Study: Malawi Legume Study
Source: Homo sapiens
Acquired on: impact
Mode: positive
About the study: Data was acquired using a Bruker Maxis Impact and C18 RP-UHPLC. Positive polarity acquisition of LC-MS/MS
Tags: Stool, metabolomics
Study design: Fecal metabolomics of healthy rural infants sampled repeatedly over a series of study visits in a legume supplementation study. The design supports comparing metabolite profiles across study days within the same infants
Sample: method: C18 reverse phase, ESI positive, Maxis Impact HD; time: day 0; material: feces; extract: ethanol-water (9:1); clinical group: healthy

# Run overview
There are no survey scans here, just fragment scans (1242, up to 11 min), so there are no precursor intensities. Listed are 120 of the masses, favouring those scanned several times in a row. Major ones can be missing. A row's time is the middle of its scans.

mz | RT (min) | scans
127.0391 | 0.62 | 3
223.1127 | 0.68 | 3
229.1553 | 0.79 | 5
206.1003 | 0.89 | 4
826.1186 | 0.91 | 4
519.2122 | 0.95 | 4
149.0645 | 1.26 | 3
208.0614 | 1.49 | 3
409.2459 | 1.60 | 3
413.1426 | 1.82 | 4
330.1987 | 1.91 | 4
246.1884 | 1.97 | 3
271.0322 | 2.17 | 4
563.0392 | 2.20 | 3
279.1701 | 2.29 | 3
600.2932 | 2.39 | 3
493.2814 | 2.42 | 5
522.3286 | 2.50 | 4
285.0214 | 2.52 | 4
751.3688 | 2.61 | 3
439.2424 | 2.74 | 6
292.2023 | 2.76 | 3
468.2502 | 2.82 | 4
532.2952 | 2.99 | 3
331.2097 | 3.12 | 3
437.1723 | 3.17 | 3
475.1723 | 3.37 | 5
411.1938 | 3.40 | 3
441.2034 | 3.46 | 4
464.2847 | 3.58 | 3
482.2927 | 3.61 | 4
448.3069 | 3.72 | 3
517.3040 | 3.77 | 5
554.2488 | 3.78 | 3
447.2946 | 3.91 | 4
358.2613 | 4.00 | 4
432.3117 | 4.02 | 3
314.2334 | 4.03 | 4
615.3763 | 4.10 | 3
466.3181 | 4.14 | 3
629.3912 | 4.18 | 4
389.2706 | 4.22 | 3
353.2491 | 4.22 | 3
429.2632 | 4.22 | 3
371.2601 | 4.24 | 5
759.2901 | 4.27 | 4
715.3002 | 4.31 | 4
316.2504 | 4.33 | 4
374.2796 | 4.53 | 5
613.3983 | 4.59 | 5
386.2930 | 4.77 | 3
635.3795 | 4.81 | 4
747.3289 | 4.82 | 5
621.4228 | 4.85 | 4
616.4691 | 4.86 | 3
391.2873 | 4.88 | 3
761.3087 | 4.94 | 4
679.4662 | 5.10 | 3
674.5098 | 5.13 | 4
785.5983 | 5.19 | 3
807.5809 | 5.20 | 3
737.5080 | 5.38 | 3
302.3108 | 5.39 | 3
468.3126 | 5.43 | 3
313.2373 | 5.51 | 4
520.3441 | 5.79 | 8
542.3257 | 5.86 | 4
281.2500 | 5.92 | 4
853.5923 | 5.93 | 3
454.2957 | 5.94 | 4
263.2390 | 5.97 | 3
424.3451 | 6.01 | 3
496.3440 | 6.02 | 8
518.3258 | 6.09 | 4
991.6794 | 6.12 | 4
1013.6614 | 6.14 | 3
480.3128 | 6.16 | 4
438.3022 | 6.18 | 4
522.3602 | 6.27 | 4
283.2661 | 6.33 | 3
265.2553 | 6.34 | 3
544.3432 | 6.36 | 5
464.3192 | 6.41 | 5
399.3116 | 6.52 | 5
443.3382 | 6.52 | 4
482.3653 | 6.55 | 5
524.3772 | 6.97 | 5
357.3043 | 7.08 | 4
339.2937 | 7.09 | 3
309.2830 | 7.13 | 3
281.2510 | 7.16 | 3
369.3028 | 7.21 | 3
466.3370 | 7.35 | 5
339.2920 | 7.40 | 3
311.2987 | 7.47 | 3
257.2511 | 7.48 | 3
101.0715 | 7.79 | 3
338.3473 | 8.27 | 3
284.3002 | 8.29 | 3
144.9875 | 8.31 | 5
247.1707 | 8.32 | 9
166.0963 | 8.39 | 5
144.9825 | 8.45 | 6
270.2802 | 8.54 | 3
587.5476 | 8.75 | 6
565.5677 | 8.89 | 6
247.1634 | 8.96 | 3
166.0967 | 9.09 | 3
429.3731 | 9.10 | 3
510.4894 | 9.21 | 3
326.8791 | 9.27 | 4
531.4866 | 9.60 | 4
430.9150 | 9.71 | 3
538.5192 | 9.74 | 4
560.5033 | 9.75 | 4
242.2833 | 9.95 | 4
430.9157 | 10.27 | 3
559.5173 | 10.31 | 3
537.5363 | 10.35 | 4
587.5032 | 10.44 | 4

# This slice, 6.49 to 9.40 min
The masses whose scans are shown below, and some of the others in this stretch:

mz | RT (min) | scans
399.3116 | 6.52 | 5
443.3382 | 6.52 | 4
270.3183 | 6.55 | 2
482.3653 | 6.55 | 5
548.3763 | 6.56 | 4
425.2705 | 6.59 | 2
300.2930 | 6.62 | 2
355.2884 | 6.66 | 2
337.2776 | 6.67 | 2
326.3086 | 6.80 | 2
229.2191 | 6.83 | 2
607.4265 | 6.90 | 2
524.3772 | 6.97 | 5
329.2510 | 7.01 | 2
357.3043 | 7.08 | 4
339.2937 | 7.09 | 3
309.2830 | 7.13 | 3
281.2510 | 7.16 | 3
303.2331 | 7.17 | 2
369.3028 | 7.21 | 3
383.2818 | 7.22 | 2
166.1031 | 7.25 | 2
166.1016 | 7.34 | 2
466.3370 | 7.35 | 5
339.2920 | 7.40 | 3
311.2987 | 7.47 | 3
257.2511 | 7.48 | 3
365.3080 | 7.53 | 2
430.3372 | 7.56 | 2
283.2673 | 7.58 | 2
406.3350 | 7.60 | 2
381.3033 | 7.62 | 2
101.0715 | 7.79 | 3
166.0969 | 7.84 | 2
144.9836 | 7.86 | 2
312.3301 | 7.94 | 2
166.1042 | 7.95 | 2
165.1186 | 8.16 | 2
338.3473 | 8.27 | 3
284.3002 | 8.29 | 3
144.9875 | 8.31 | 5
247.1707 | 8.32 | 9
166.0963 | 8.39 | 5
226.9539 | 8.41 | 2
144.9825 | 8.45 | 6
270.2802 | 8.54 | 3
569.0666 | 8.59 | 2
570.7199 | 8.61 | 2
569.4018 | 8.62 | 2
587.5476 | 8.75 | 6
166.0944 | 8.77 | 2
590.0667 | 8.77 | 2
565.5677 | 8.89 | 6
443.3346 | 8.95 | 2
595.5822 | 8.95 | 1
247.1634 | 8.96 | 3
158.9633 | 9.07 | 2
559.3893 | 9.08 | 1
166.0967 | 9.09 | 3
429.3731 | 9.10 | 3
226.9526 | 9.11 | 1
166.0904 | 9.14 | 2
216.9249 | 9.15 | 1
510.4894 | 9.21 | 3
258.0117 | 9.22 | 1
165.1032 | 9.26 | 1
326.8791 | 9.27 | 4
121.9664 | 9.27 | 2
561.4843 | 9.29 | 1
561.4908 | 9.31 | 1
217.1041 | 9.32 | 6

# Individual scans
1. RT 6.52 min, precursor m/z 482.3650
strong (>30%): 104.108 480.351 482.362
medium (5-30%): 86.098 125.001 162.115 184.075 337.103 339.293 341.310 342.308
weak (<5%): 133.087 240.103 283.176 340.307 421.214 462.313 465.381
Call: Composition C24H53NO6P+; not identified further. A better scan would help confirm this.

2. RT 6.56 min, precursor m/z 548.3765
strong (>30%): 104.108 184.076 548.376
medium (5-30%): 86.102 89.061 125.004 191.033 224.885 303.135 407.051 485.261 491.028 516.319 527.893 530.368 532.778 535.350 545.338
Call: Probably LPC 20:2, C28H54NO7P, as [M+H]+. Confidence 0.76.
Fragment ions: 104.108 C5H14NO+ | 184.076 C12H10NO+ | 303.135 C14H24O5P+ | 548.376 precursor

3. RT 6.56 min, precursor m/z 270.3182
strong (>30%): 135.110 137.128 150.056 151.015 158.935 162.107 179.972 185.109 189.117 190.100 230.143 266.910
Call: Composition C18H40N+; not identified further. A better scan would help confirm this.

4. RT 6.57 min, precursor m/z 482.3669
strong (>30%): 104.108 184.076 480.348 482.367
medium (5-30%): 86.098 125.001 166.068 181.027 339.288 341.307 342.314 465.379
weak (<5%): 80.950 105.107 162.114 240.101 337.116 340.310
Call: Low-mass fragments fit 104.108 C5H14NO+, 86.098 C5H12N+. Commonly read as 104.108 (choline), though other structures fit.

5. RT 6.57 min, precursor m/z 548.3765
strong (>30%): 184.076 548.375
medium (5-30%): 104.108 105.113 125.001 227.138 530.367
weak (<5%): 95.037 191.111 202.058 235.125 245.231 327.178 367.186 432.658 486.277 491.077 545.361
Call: Tentatively the lipid LPC 20:2 (C28H54NO7P, [M+H]+). Confidence 0.60.
Fragment ions: 104.108 C5H14NO+ | 125.001 C2H6O4P+ | 184.076 C12H10NO+ | 367.186 C16H32O7P+ | 548.375 precursor

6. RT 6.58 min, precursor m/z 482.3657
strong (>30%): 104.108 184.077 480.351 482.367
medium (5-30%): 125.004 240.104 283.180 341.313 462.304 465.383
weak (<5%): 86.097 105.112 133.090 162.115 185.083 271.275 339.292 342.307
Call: Low-mass fragments fit 104.108 C5H14NO+, 86.097 C5H12N+. Commonly read as 104.108 (choline), though other structures fit.

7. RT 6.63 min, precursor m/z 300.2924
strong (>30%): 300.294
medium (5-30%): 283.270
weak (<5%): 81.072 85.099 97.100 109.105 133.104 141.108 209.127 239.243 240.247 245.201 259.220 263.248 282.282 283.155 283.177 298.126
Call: Neutral losses: H2O to 282.282. Low-mass fragments fit 97.100 C7H13+.

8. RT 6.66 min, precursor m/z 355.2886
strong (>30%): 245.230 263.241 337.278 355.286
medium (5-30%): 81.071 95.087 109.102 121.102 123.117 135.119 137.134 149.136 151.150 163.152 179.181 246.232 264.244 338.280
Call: Composition C21H39O4+; not identified further. A better scan would help confirm this.

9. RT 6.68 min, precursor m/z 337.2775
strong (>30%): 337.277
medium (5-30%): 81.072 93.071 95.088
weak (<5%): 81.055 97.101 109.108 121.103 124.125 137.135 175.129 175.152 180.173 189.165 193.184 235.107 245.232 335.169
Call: Low-mass fragments fit 97.101 C7H13+, 93.071 C7H9+.

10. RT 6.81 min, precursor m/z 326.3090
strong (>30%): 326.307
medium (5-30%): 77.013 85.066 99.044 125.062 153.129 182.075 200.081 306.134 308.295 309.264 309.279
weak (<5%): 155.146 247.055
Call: Likely formula C20H39NO2 ([M+H]+, ion C20H40NO2+).

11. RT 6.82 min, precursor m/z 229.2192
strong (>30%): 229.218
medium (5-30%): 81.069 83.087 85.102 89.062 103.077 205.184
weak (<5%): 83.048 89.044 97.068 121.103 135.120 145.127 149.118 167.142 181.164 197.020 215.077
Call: Likely formula C14H28O2 ([M+H]+, ion C14H29O2+).

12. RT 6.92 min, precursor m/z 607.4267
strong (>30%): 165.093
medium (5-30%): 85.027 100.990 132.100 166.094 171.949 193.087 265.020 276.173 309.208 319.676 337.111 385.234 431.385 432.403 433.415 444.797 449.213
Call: Tentative composition C35H59O8+. A better scan would help confirm this. Much of the strong signal is not assigned to this ion.

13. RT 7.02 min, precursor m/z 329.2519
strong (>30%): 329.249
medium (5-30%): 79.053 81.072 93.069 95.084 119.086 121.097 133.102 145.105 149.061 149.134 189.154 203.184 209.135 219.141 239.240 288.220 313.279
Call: Tentative composition C22H33O2+.

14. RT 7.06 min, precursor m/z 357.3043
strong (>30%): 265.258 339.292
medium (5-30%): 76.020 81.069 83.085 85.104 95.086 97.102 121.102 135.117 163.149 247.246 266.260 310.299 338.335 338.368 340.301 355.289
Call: Composition C21H41O4+; not identified further.

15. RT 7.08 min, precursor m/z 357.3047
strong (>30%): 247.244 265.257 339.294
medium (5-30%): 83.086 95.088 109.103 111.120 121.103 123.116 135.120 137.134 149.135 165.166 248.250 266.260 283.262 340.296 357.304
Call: Composition C21H41O4+; not identified further. A better scan would help confirm this.

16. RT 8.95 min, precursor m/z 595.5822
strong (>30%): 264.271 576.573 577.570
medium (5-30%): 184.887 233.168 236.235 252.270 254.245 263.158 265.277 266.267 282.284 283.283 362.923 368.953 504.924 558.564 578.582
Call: Neutral losses: H2O to 577.570.

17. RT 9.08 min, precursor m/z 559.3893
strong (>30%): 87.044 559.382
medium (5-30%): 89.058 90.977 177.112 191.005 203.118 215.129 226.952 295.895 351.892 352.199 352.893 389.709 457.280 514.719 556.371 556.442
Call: Low-mass fragments fit 87.044 C4H7O2+.

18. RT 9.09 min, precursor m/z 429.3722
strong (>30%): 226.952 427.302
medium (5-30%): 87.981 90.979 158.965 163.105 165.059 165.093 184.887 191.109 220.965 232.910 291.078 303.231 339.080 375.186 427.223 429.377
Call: Composition C29H49O2+; not identified further. A better scan would help confirm this. Much of the strong signal is not assigned to this ion.

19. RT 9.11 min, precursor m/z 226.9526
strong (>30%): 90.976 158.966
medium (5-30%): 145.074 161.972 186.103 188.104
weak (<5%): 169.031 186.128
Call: Likely salt cluster ion. Confidence 0.80.

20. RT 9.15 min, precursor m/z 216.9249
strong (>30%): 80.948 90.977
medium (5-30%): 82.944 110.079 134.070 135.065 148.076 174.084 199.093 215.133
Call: Likely salt cluster ion: C2O2ClF3Na3+. A better scan would help confirm this. Confidence 0.95.

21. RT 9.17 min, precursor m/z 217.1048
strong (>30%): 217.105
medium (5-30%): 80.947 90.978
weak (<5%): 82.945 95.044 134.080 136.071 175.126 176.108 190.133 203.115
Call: Likely inorganic or metal-containing ion. Confidence 0.80.

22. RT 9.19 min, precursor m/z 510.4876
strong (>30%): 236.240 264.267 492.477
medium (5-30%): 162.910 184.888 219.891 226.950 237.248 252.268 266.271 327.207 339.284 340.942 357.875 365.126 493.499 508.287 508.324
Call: Composition C32H64NO3+; not identified further. A better scan would help confirm this. Much of the strong signal is not assigned to this ion.

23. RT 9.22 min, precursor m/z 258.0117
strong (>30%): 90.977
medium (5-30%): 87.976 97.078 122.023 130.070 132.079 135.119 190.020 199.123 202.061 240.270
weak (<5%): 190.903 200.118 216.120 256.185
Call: Likely inorganic or metal-containing ion. Confidence 0.80.

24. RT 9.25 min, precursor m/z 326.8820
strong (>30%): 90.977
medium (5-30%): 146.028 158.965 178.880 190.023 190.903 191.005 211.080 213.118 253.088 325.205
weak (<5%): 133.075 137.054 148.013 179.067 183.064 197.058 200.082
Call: Likely inorganic or metal-containing ion. Confidence 0.80.

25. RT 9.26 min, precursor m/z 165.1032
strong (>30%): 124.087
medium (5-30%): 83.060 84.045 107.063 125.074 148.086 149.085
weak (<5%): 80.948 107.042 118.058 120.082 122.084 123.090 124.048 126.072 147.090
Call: Tentative composition C9H13N2O+. This ion alone may not settle the call. Confidence 0.82.
Fragment ions: 83.060 C4H7N2+ | 84.045 C4H6NO+

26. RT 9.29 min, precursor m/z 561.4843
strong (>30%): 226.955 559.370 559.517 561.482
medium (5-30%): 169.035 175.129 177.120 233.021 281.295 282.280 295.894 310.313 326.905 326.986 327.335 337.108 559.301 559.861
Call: Composition C34H66NaO4+; not identified further. This ion alone may not settle the call. Much of the strong signal is not assigned to this ion.

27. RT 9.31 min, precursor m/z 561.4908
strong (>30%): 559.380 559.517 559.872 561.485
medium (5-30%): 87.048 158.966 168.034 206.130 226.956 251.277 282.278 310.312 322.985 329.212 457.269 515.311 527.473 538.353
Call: Tentative composition C34H66NaO4+. This ion alone may not settle the call. Much of the strong signal is not assigned to this ion.

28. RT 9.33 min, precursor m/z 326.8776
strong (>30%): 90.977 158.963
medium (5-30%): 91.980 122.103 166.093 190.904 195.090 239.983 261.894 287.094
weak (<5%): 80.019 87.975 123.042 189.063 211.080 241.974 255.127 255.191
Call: Likely inorganic or metal-containing ion. Confidence 0.80.

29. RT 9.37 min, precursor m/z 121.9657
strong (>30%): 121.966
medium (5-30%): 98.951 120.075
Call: Likely inorganic or metal-containing ion. A better scan would help confirm this. Confidence 0.76.

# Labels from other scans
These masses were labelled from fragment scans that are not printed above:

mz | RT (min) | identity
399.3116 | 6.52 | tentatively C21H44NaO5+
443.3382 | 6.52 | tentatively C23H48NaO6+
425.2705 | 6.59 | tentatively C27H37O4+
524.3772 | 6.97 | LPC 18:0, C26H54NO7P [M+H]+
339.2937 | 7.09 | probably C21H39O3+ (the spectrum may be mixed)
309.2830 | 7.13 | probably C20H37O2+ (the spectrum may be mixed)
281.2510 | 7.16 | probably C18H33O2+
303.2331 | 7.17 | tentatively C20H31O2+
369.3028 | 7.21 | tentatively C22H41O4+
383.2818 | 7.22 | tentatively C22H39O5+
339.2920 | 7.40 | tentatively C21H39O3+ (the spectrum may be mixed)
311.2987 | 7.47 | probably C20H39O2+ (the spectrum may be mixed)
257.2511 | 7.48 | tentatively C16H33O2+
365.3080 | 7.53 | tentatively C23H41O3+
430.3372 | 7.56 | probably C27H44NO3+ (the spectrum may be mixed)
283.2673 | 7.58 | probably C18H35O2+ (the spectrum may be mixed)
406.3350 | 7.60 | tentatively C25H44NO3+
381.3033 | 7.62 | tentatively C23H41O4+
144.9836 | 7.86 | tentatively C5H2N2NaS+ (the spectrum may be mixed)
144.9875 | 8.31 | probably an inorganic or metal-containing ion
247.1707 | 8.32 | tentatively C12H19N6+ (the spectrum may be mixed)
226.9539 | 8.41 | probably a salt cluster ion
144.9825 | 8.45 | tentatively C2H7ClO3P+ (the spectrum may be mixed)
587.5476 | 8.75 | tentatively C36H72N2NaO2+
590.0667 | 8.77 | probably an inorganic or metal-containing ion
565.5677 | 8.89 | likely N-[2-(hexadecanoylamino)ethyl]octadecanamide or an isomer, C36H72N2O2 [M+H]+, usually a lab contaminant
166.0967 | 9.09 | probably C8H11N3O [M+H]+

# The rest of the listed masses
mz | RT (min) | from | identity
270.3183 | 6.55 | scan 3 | probably C18H40N+
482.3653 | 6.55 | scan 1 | probably C24H53NO6P+
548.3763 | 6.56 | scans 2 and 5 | likely LPC 20:2, C28H54NO7P [M+H]+
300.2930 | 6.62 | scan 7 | unknown
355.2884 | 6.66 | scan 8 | probably C21H39O4+
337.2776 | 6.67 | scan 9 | unknown
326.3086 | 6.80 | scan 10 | probably C20H39NO2 [M+H]+
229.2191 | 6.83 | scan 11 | probably C14H28O2 [M+H]+
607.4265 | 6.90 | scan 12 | tentatively C35H59O8+ (the spectrum may be mixed)
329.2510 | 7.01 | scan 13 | tentatively C22H33O2+
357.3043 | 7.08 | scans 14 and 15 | probably C21H41O4+
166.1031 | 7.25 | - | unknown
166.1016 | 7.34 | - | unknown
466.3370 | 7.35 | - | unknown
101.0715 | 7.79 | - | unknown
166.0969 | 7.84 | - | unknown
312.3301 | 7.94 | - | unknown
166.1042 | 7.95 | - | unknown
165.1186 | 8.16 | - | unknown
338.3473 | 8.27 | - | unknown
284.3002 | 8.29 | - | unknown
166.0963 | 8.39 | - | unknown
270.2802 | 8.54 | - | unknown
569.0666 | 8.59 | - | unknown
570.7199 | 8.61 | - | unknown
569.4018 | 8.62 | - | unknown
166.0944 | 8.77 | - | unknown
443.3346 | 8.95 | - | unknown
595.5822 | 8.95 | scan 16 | unknown
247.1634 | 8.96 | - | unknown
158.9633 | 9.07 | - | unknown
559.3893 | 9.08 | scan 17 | unknown
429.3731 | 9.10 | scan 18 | probably C29H49O2+ (the spectrum may be mixed)
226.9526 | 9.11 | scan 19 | probably a salt cluster ion
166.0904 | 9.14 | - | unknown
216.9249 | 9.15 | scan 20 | probably a salt cluster ion
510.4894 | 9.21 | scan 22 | probably C32H64NO3+ (the spectrum may be mixed)
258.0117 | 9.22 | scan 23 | probably an inorganic or metal-containing ion
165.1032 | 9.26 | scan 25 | tentatively C9H13N2O+
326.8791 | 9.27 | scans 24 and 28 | probably an inorganic or metal-containing ion
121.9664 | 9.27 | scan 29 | probably an inorganic or metal-containing ion
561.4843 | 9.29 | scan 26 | probably C34H66NaO4+ (the spectrum may be mixed)
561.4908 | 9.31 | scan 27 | tentatively C34H66NaO4+ (the spectrum may be mixed)
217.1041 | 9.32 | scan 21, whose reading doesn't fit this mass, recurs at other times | unknown (perhaps background, or a peak's tail)